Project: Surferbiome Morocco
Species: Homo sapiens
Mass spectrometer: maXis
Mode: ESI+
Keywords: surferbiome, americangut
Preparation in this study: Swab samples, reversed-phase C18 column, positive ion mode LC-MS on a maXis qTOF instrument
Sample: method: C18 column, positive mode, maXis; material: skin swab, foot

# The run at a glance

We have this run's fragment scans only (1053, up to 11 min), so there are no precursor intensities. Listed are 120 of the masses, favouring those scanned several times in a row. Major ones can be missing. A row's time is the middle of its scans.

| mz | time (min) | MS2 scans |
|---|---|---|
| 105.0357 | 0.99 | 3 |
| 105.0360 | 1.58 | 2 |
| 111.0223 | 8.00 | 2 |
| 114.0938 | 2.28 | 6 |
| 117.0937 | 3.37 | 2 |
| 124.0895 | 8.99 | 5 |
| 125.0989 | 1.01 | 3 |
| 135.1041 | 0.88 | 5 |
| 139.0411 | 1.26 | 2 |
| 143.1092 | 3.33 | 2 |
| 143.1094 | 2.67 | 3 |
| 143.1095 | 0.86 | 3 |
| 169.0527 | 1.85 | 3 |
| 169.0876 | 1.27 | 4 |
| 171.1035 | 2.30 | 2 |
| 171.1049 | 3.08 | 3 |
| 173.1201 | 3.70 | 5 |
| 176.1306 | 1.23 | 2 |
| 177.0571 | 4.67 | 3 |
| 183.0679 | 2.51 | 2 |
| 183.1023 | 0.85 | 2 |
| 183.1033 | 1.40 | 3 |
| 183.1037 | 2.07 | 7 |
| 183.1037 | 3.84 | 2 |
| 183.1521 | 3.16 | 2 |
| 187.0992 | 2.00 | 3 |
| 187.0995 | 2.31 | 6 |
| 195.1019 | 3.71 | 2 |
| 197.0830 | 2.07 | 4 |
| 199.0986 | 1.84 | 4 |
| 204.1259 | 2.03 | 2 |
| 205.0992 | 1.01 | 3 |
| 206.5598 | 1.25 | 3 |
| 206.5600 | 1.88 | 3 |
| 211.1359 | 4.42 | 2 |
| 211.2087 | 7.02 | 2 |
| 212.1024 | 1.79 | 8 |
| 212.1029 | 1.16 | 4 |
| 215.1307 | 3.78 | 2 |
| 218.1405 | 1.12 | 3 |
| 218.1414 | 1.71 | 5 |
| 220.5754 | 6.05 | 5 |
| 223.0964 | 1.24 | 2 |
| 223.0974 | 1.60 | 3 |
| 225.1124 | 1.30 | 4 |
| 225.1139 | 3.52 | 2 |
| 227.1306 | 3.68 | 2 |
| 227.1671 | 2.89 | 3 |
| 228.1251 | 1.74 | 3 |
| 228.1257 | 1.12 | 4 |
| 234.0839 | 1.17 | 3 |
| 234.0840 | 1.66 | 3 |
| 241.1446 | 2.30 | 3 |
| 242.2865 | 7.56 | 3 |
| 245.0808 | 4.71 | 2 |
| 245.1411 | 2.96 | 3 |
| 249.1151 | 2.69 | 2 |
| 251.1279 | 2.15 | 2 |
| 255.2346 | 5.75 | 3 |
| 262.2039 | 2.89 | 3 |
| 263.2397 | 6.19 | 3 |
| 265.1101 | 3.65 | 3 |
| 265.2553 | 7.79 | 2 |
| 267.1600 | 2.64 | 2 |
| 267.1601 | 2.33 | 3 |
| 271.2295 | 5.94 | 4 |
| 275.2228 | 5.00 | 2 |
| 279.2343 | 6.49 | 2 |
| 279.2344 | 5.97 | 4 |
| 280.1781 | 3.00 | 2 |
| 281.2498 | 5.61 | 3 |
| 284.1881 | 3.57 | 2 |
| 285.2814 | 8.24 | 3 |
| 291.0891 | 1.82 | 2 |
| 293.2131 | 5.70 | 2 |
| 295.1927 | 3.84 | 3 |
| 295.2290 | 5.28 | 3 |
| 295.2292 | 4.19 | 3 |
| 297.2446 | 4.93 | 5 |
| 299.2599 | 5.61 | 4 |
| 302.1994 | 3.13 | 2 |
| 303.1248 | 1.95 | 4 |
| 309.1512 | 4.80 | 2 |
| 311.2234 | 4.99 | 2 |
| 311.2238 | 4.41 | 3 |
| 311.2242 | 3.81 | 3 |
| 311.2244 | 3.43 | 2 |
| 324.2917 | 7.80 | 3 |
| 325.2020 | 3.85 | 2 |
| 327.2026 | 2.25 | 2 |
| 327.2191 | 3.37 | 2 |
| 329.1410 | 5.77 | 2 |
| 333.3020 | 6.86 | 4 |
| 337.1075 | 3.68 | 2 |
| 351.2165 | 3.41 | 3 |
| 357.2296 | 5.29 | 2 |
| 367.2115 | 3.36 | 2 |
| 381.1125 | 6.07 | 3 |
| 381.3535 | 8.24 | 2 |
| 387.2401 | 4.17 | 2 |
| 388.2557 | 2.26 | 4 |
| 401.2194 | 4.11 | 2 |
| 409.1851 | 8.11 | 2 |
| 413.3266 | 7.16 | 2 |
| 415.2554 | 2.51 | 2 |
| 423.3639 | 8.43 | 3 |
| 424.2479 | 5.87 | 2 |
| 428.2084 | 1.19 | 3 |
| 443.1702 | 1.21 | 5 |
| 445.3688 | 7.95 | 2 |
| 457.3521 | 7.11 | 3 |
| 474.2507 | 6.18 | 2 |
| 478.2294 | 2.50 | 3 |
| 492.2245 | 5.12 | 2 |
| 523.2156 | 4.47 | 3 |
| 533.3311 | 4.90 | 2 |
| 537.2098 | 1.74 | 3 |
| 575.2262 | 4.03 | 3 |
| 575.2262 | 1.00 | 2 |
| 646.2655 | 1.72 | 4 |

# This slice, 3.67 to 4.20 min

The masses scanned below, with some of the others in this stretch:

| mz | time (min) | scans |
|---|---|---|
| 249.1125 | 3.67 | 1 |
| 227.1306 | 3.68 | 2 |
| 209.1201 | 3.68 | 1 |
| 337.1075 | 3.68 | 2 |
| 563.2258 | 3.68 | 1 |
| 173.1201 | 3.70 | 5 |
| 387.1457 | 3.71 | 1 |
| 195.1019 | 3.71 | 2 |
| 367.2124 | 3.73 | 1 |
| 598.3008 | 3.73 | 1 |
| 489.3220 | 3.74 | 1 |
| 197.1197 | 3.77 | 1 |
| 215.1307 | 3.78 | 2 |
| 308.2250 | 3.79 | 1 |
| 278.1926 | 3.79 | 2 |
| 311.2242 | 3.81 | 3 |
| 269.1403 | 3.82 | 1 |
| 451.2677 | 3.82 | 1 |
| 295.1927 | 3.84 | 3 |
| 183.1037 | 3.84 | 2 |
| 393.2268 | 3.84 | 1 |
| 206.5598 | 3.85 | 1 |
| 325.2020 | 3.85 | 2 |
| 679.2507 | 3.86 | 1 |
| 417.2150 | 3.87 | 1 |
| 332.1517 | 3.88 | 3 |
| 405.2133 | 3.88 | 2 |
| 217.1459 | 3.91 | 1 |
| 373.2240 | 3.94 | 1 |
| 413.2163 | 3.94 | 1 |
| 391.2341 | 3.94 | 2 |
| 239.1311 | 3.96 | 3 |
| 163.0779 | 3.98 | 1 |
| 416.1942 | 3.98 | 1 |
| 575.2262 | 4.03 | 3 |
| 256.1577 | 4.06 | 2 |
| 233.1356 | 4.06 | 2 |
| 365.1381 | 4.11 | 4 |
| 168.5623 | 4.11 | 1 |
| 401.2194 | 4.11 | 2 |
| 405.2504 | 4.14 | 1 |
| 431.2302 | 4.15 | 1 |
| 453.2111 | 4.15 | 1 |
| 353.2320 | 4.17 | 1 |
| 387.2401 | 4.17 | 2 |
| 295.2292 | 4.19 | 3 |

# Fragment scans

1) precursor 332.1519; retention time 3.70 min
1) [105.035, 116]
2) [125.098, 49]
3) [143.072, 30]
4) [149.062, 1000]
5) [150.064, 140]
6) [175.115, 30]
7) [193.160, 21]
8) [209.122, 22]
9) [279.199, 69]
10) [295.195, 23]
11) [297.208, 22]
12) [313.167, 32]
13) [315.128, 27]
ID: Likely Diethylene glycol dibenzoate, O=C(OCCOCCOC(=O)c1ccccc1)c1ccccc1 or a close isomer (C18H18O5, [M+NH4]+). (p = 0.85). Likely class: Benzene and substituted derivatives.
Peak assignments: 149.062 C9H9O2+ | 125.098 C8H13O+ | 105.035 C7H5O+
Candidates for C18H18O5 [M+NH4]+, with the chance of each: 0.46 Diethylene glycol dibenzoate, O=C(OCCOCCOC(=O)c1ccccc1)c1ccccc1 | 0.54 none of these

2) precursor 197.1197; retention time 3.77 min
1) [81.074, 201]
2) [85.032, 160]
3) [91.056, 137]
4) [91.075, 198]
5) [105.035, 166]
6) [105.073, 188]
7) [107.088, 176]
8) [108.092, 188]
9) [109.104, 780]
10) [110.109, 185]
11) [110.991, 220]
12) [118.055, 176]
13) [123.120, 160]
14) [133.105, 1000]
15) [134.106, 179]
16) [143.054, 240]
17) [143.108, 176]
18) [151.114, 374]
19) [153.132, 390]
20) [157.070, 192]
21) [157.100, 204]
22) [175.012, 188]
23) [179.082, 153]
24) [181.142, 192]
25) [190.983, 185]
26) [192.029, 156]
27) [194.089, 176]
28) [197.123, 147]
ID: Ion formula probably C11H17O3+. A better scan would help confirm this. Much of the strong signal is not assigned to this ion.

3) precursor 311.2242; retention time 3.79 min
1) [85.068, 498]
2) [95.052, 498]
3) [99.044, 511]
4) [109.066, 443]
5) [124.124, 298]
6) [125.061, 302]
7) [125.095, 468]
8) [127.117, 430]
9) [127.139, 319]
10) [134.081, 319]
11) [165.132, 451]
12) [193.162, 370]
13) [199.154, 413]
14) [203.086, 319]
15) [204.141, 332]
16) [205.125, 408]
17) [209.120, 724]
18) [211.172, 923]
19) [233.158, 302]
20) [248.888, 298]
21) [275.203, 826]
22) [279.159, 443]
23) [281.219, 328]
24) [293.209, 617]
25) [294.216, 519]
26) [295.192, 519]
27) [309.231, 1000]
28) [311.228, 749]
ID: Ion formula probably C18H31O4+. Much of the strong signal is not assigned to this ion.

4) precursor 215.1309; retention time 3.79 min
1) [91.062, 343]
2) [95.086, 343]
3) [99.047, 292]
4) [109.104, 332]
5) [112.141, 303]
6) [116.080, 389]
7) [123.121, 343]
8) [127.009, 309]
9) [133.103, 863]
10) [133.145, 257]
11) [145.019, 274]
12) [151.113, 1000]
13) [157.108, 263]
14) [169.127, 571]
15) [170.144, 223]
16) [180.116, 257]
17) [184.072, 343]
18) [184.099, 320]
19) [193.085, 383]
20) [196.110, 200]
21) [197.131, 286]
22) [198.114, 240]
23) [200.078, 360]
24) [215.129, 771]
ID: Precursor loses CH2O2 to 169.127, CH2O2 + H2O to 151.113.

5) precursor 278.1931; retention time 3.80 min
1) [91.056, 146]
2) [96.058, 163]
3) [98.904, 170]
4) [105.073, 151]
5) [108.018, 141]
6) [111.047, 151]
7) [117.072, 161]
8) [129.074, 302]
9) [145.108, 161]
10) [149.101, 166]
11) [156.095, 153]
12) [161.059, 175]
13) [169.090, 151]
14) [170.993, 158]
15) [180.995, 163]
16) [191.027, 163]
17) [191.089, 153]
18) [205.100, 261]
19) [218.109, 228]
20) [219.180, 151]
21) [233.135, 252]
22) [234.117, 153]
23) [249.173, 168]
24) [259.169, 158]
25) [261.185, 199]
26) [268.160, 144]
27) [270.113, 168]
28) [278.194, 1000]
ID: Ion formula probably C20H24N+. Much of the strong signal is not assigned to this ion.

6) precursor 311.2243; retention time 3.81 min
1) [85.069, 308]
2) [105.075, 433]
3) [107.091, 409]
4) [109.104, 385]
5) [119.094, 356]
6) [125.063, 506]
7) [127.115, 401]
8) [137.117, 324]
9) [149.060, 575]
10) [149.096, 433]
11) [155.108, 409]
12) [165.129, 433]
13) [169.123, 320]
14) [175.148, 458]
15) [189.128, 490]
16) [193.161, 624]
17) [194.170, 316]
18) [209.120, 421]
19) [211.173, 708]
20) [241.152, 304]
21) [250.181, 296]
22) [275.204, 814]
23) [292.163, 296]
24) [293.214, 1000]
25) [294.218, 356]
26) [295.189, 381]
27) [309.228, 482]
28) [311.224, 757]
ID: Ion formula probably C18H31O4+. Much of the strong signal is not assigned to this ion.

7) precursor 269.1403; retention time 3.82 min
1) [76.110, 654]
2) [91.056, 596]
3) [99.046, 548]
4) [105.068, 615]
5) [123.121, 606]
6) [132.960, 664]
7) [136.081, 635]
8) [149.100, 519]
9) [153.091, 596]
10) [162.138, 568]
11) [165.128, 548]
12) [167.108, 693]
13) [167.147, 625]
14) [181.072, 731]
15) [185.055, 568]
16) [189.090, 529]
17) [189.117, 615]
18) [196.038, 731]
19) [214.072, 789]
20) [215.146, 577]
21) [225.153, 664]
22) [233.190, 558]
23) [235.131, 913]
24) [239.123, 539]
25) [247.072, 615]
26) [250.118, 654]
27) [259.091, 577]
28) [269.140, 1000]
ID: Ion formula probably C14H21O5+. The call may need more than this one scan. Much of the strong signal is not assigned to this ion.

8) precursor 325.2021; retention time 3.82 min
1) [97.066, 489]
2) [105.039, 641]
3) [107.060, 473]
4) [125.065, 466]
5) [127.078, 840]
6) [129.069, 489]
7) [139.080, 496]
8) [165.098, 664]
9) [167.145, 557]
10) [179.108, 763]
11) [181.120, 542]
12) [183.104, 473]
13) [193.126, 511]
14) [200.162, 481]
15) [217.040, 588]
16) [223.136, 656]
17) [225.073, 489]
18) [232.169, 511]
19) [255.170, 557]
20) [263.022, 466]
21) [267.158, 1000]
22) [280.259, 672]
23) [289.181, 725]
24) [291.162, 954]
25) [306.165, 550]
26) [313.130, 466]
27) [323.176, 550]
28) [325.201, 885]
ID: Ion formula probably C18H29O5+. A better scan would help confirm this.

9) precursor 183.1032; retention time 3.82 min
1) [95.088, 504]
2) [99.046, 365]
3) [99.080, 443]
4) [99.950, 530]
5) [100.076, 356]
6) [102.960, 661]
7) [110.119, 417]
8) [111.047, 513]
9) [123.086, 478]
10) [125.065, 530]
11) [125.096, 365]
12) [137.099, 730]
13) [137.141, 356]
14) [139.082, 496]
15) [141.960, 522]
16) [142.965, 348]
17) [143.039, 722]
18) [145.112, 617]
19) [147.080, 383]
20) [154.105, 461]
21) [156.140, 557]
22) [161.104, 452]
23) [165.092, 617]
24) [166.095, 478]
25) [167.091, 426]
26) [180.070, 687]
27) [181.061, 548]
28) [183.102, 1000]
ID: The ion is C10H15O3+. Much of the strong signal is not assigned to this ion.

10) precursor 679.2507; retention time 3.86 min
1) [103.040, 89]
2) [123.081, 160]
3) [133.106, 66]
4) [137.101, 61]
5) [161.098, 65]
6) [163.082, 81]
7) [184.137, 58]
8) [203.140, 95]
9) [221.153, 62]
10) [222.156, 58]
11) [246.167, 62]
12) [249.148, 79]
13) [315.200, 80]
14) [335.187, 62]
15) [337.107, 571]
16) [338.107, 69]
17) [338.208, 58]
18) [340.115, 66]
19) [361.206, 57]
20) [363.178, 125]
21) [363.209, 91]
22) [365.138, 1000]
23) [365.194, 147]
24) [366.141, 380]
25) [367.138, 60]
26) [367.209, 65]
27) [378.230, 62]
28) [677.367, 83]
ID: Ion formula probably C35H35N8O5S+. (p = 0.57).
Peak assignments: 161.098 C11H13O+ | 133.106 C7H17S+ | 123.081 C8H11O+ | 103.040 C4H7O3+
Candidates for C35H34N8O5S [M+H]+, with the chance of each: 0.20 [C-]#[N+]C(=Cc1cc2c(s1)-c1ccc(N(C)CCOC(=O)NCc3ccc(COc4nc(N)nc5nc[nH]c45)cc3)cc1C2(C)C)C(=O)OC | 0.10 COC(=O)C(C#N)=Cc1cc2c(s1)-c1ccc(N(C)CCOC(=O)NCc3ccc(COc4nc(N)nc5nc[nH]c45)cc3)cc1C2(C)C | 0.70 none of these

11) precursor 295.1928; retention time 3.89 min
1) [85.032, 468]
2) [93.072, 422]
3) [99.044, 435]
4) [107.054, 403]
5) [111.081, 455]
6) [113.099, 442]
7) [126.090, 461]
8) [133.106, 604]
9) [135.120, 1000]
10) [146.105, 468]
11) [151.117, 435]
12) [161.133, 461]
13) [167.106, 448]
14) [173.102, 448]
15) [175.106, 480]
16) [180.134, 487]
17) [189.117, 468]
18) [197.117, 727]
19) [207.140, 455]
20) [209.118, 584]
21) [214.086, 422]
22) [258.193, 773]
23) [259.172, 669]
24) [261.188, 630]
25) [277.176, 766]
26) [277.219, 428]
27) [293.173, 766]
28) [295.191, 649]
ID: Ion formula probably C17H27O4+. A better scan would help confirm this.

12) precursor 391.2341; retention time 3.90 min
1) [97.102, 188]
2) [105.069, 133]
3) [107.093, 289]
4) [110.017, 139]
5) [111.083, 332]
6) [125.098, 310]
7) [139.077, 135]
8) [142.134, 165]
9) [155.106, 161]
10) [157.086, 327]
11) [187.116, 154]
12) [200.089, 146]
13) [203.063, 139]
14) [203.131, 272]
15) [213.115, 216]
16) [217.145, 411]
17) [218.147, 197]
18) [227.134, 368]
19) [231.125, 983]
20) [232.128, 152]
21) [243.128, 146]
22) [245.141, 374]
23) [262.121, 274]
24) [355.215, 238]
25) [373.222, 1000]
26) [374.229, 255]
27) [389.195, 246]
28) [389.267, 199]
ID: Ion formula probably C19H35O8+.
Peak assignments: 373.222 C19H33O7+ (H2O lost) | 355.215 C19H31O6+ (2 H2O lost) | 245.141 C12H21O5+ | 231.125 C11H19O5+ | 217.145 C11H21O4+ | 213.115 C11H17O4+ | 203.131 C10H19O4+ | 157.086 C8H13O3+ | 139.077 C8H11O2+ | 125.098 C8H13O+ | 111.083 C7H11O+ | 97.102 C7H13+

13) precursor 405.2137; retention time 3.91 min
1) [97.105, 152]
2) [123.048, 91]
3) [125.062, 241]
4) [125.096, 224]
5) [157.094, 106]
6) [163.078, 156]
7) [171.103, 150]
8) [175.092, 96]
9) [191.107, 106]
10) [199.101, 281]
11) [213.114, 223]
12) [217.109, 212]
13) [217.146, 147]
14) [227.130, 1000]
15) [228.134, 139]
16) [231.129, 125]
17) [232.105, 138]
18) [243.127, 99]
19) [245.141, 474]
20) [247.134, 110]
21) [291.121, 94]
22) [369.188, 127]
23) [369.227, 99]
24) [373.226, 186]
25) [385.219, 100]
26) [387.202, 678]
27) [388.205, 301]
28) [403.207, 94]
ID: Ion formula probably C19H33O9+.
Peak assignments: 387.202 C19H31O8+ (H2O lost) | 245.141 C12H21O5+ | 243.127 C12H19O5+ | 227.130 C12H19O4+ | 217.146 C11H21O4+ | 217.109 C10H17O5+ | 213.114 C11H17O4+ | 191.107 C12H15O2+ | 171.103 C9H15O3+ | 163.078 C10H11O2+ | 125.096 C8H13O+ | 125.062 C7H9O2+

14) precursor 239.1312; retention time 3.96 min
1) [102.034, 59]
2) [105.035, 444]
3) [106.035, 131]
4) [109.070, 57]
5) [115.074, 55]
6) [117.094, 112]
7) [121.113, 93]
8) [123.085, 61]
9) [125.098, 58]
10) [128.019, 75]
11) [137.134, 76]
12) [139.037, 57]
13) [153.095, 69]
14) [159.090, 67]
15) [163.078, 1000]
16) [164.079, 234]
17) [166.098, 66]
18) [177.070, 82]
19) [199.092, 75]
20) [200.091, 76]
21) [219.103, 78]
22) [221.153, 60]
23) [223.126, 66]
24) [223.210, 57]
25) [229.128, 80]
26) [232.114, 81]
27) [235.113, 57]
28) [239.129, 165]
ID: Ion C13H19O4+, likely [M+H]+ of C13H18O4; structure open. (p = 0.93). Likely class: Benzene and substituted derivatives. A better scan would help confirm this.
Peak assignments: 239.129 C13H19O4+ (precursor) | 163.078 C10H11O2+ (C3H8O2 lost) | 137.134 C10H17+ | 125.098 C8H13O+ | 105.035 C7H5O+

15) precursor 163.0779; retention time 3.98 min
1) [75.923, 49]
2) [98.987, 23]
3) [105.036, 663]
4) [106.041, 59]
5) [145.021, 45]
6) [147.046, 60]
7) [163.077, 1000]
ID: The ion is C10H11O2+. A better scan would help confirm this.

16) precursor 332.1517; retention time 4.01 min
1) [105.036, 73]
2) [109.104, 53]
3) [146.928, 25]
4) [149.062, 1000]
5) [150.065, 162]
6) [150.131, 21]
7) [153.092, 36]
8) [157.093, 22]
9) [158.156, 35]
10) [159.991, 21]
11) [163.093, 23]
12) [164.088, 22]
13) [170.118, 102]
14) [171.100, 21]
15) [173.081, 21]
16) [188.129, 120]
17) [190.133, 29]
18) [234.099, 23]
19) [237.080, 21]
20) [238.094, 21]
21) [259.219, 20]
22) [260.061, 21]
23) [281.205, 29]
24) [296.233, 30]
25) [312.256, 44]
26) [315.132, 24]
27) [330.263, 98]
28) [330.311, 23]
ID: Ion formula probably C18H22NO5+. (p = 0.78).
Peak assignments: 170.118 C9H16NO2+ | 149.062 C9H9O2+ | 105.036 C7H5O+
Candidates for C18H18O5 [M+NH4]+, with the chance of each: 0.11 Diethylene glycol dibenzoate, O=C(OCCOCCOC(=O)c1ccccc1)c1ccccc1 | 0.89 none of these

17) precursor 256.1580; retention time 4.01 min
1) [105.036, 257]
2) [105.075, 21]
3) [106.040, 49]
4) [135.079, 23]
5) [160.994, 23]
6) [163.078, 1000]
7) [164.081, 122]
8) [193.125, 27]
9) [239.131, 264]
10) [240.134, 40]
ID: Ion C13H22NO4+, likely [M+NH4]+ of C13H18O4; structure open. (p = 0.90). Likely class: Benzene and substituted derivatives. A better scan would help confirm this.
Peak assignments: 239.131 C13H19O4+ (NH3 lost) | 163.078 C10H11O2+

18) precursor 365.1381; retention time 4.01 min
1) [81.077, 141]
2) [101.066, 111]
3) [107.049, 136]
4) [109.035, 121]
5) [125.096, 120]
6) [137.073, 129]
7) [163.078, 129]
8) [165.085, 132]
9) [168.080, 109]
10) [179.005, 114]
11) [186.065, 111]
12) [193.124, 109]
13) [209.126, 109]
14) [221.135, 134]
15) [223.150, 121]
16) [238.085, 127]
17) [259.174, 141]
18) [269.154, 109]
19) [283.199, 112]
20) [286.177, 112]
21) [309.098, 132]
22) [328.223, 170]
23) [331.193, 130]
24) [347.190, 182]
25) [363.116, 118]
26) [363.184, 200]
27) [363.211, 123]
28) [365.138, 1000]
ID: The ion is C20H22NaO5+. This ion alone may not settle the call. Much of the strong signal is not assigned to this ion.

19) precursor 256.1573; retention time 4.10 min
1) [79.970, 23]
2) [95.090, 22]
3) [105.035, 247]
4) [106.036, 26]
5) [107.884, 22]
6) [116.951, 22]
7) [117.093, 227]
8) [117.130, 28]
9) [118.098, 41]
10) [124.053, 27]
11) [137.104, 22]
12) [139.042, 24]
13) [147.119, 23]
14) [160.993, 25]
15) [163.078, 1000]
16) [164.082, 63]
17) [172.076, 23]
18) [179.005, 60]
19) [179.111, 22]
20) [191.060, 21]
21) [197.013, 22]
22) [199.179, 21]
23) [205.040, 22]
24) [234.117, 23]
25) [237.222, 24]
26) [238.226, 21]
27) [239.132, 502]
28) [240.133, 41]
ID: Ion C13H22NO4+, likely [M+NH4]+ of C13H18O4; structure open. (p = 0.95). Likely class: Benzene and substituted derivatives.
Peak assignments: 239.132 C13H19O4+ (NH3 lost) | 163.078 C10H11O2+ | 117.093 C6H13O2+ | 105.035 C7H5O+
Candidates for C13H18O4 [M+NH4]+, with the chance of each: 0.28 1-(2-hydroxypropoxy)propan-2-yl benzoate, CC(O)COCC(C)OC(=O)c1ccccc1 | 0.09 1-(1-hydroxypropan-2-yloxy)propan-2-yl benzoate, CC(CO)OCC(C)OC(=O)c1ccccc1 | 0.07 2-(2-hydroxypropoxy)propyl benzoate, CC(O)COC(C)COC(=O)c1ccccc1 | 0.03 2-(1-hydroxypropan-2-yloxy)propyl benzoate, CC(CO)OC(C)COC(=O)c1ccccc1 | 0.53 none of these

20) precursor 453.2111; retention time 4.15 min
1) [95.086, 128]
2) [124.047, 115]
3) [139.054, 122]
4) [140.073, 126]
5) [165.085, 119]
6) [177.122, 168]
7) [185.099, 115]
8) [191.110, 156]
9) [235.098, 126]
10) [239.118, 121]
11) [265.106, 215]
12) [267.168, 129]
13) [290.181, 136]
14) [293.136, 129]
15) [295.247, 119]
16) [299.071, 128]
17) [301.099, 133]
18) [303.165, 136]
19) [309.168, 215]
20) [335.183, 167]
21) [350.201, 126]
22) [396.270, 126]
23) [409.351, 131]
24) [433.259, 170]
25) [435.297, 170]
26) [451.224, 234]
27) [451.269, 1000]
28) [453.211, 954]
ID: Ion formula probably C21H34NaO9+. This ion alone may not settle the call.

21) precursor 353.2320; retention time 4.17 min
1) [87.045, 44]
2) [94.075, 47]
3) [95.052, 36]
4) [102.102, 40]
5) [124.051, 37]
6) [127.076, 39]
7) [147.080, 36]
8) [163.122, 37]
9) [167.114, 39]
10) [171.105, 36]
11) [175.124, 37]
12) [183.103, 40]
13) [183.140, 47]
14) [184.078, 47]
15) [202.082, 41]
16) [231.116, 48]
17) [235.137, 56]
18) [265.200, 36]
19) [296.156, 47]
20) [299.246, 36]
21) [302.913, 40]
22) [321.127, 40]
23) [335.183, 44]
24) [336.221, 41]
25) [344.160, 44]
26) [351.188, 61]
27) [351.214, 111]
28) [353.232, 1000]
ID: Ion formula probably C18H34NaO5+. This ion alone may not settle the call.

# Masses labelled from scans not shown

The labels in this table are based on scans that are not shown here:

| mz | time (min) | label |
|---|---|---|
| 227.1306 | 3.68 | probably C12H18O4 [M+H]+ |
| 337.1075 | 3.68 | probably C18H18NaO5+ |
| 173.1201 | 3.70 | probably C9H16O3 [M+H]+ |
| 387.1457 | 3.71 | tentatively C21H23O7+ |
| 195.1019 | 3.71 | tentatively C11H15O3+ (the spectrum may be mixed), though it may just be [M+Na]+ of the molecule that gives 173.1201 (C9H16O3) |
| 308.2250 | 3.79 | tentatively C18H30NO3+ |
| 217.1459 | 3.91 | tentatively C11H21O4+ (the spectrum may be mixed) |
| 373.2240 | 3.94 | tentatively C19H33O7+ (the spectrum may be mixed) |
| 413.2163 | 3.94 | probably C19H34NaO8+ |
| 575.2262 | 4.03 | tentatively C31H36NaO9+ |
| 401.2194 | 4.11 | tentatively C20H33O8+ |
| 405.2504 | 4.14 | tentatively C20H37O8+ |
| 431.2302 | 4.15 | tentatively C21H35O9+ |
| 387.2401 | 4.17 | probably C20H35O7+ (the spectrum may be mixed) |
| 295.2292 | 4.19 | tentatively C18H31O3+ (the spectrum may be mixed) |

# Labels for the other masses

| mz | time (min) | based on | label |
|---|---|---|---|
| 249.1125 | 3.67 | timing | probably [M+Na]+ of the molecule that gives 227.1306 (C12H18O4) |
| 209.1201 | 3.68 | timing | probably [M+H-H2O]+ of the molecule that gives 227.1306 (C12H18O4) |
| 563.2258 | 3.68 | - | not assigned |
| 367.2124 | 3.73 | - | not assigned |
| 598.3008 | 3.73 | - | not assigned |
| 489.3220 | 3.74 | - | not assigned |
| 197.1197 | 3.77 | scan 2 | tentatively C11H17O3+ (the spectrum may be mixed) |
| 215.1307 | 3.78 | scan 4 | not assigned |
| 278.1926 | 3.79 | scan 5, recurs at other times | tentatively C20H24N+ (the spectrum may be mixed) (perhaps background, or a peak's tail) |
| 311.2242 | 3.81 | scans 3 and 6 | tentatively C18H31O4+ (the spectrum may be mixed) |
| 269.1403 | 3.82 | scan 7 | tentatively C14H21O5+ (the spectrum may be mixed) |
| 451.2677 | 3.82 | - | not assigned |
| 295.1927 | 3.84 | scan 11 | tentatively C17H27O4+ |
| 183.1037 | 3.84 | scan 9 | probably C10H15O3+ (the spectrum may be mixed) |
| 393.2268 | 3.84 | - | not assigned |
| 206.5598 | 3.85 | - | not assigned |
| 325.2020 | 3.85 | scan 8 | tentatively C18H29O5+ |
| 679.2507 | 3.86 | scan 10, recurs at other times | tentatively C35H35N8O5S+ (perhaps background, or a peak's tail) |
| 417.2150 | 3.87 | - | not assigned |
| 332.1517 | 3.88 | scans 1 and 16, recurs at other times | likely Diethylene glycol dibenzoate or an isomer, C18H18O5 [M+NH4]+, usually a lab contaminant (perhaps background, or a peak's tail) |
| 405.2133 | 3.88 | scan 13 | tentatively C19H33O9+ |
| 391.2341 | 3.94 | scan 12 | tentatively C19H35O8+ |
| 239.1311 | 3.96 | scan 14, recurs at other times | probably C13H18O4 [M+H]+ (perhaps background, or a peak's tail) |
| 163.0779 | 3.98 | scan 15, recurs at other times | probably C10H11O2+ (perhaps background, or a peak's tail) |
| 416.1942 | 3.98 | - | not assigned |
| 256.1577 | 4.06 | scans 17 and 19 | probably C13H18O4 [M+NH4]+ |
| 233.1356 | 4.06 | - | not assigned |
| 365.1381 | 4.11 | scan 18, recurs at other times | probably C20H22NaO5+ (the spectrum may be mixed) (perhaps background, or a peak's tail) |
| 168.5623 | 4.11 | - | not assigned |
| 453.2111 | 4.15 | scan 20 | tentatively C21H34NaO9+ |
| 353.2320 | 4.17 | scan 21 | tentatively C18H34NaO5+ |

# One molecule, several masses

- At 3.68 min, 3 masses probably come from one molecule, C12H18O4: 227.1306 [M+H]+, 249.1125 [M+Na]+ and 209.1201 [M+H-H2O]+.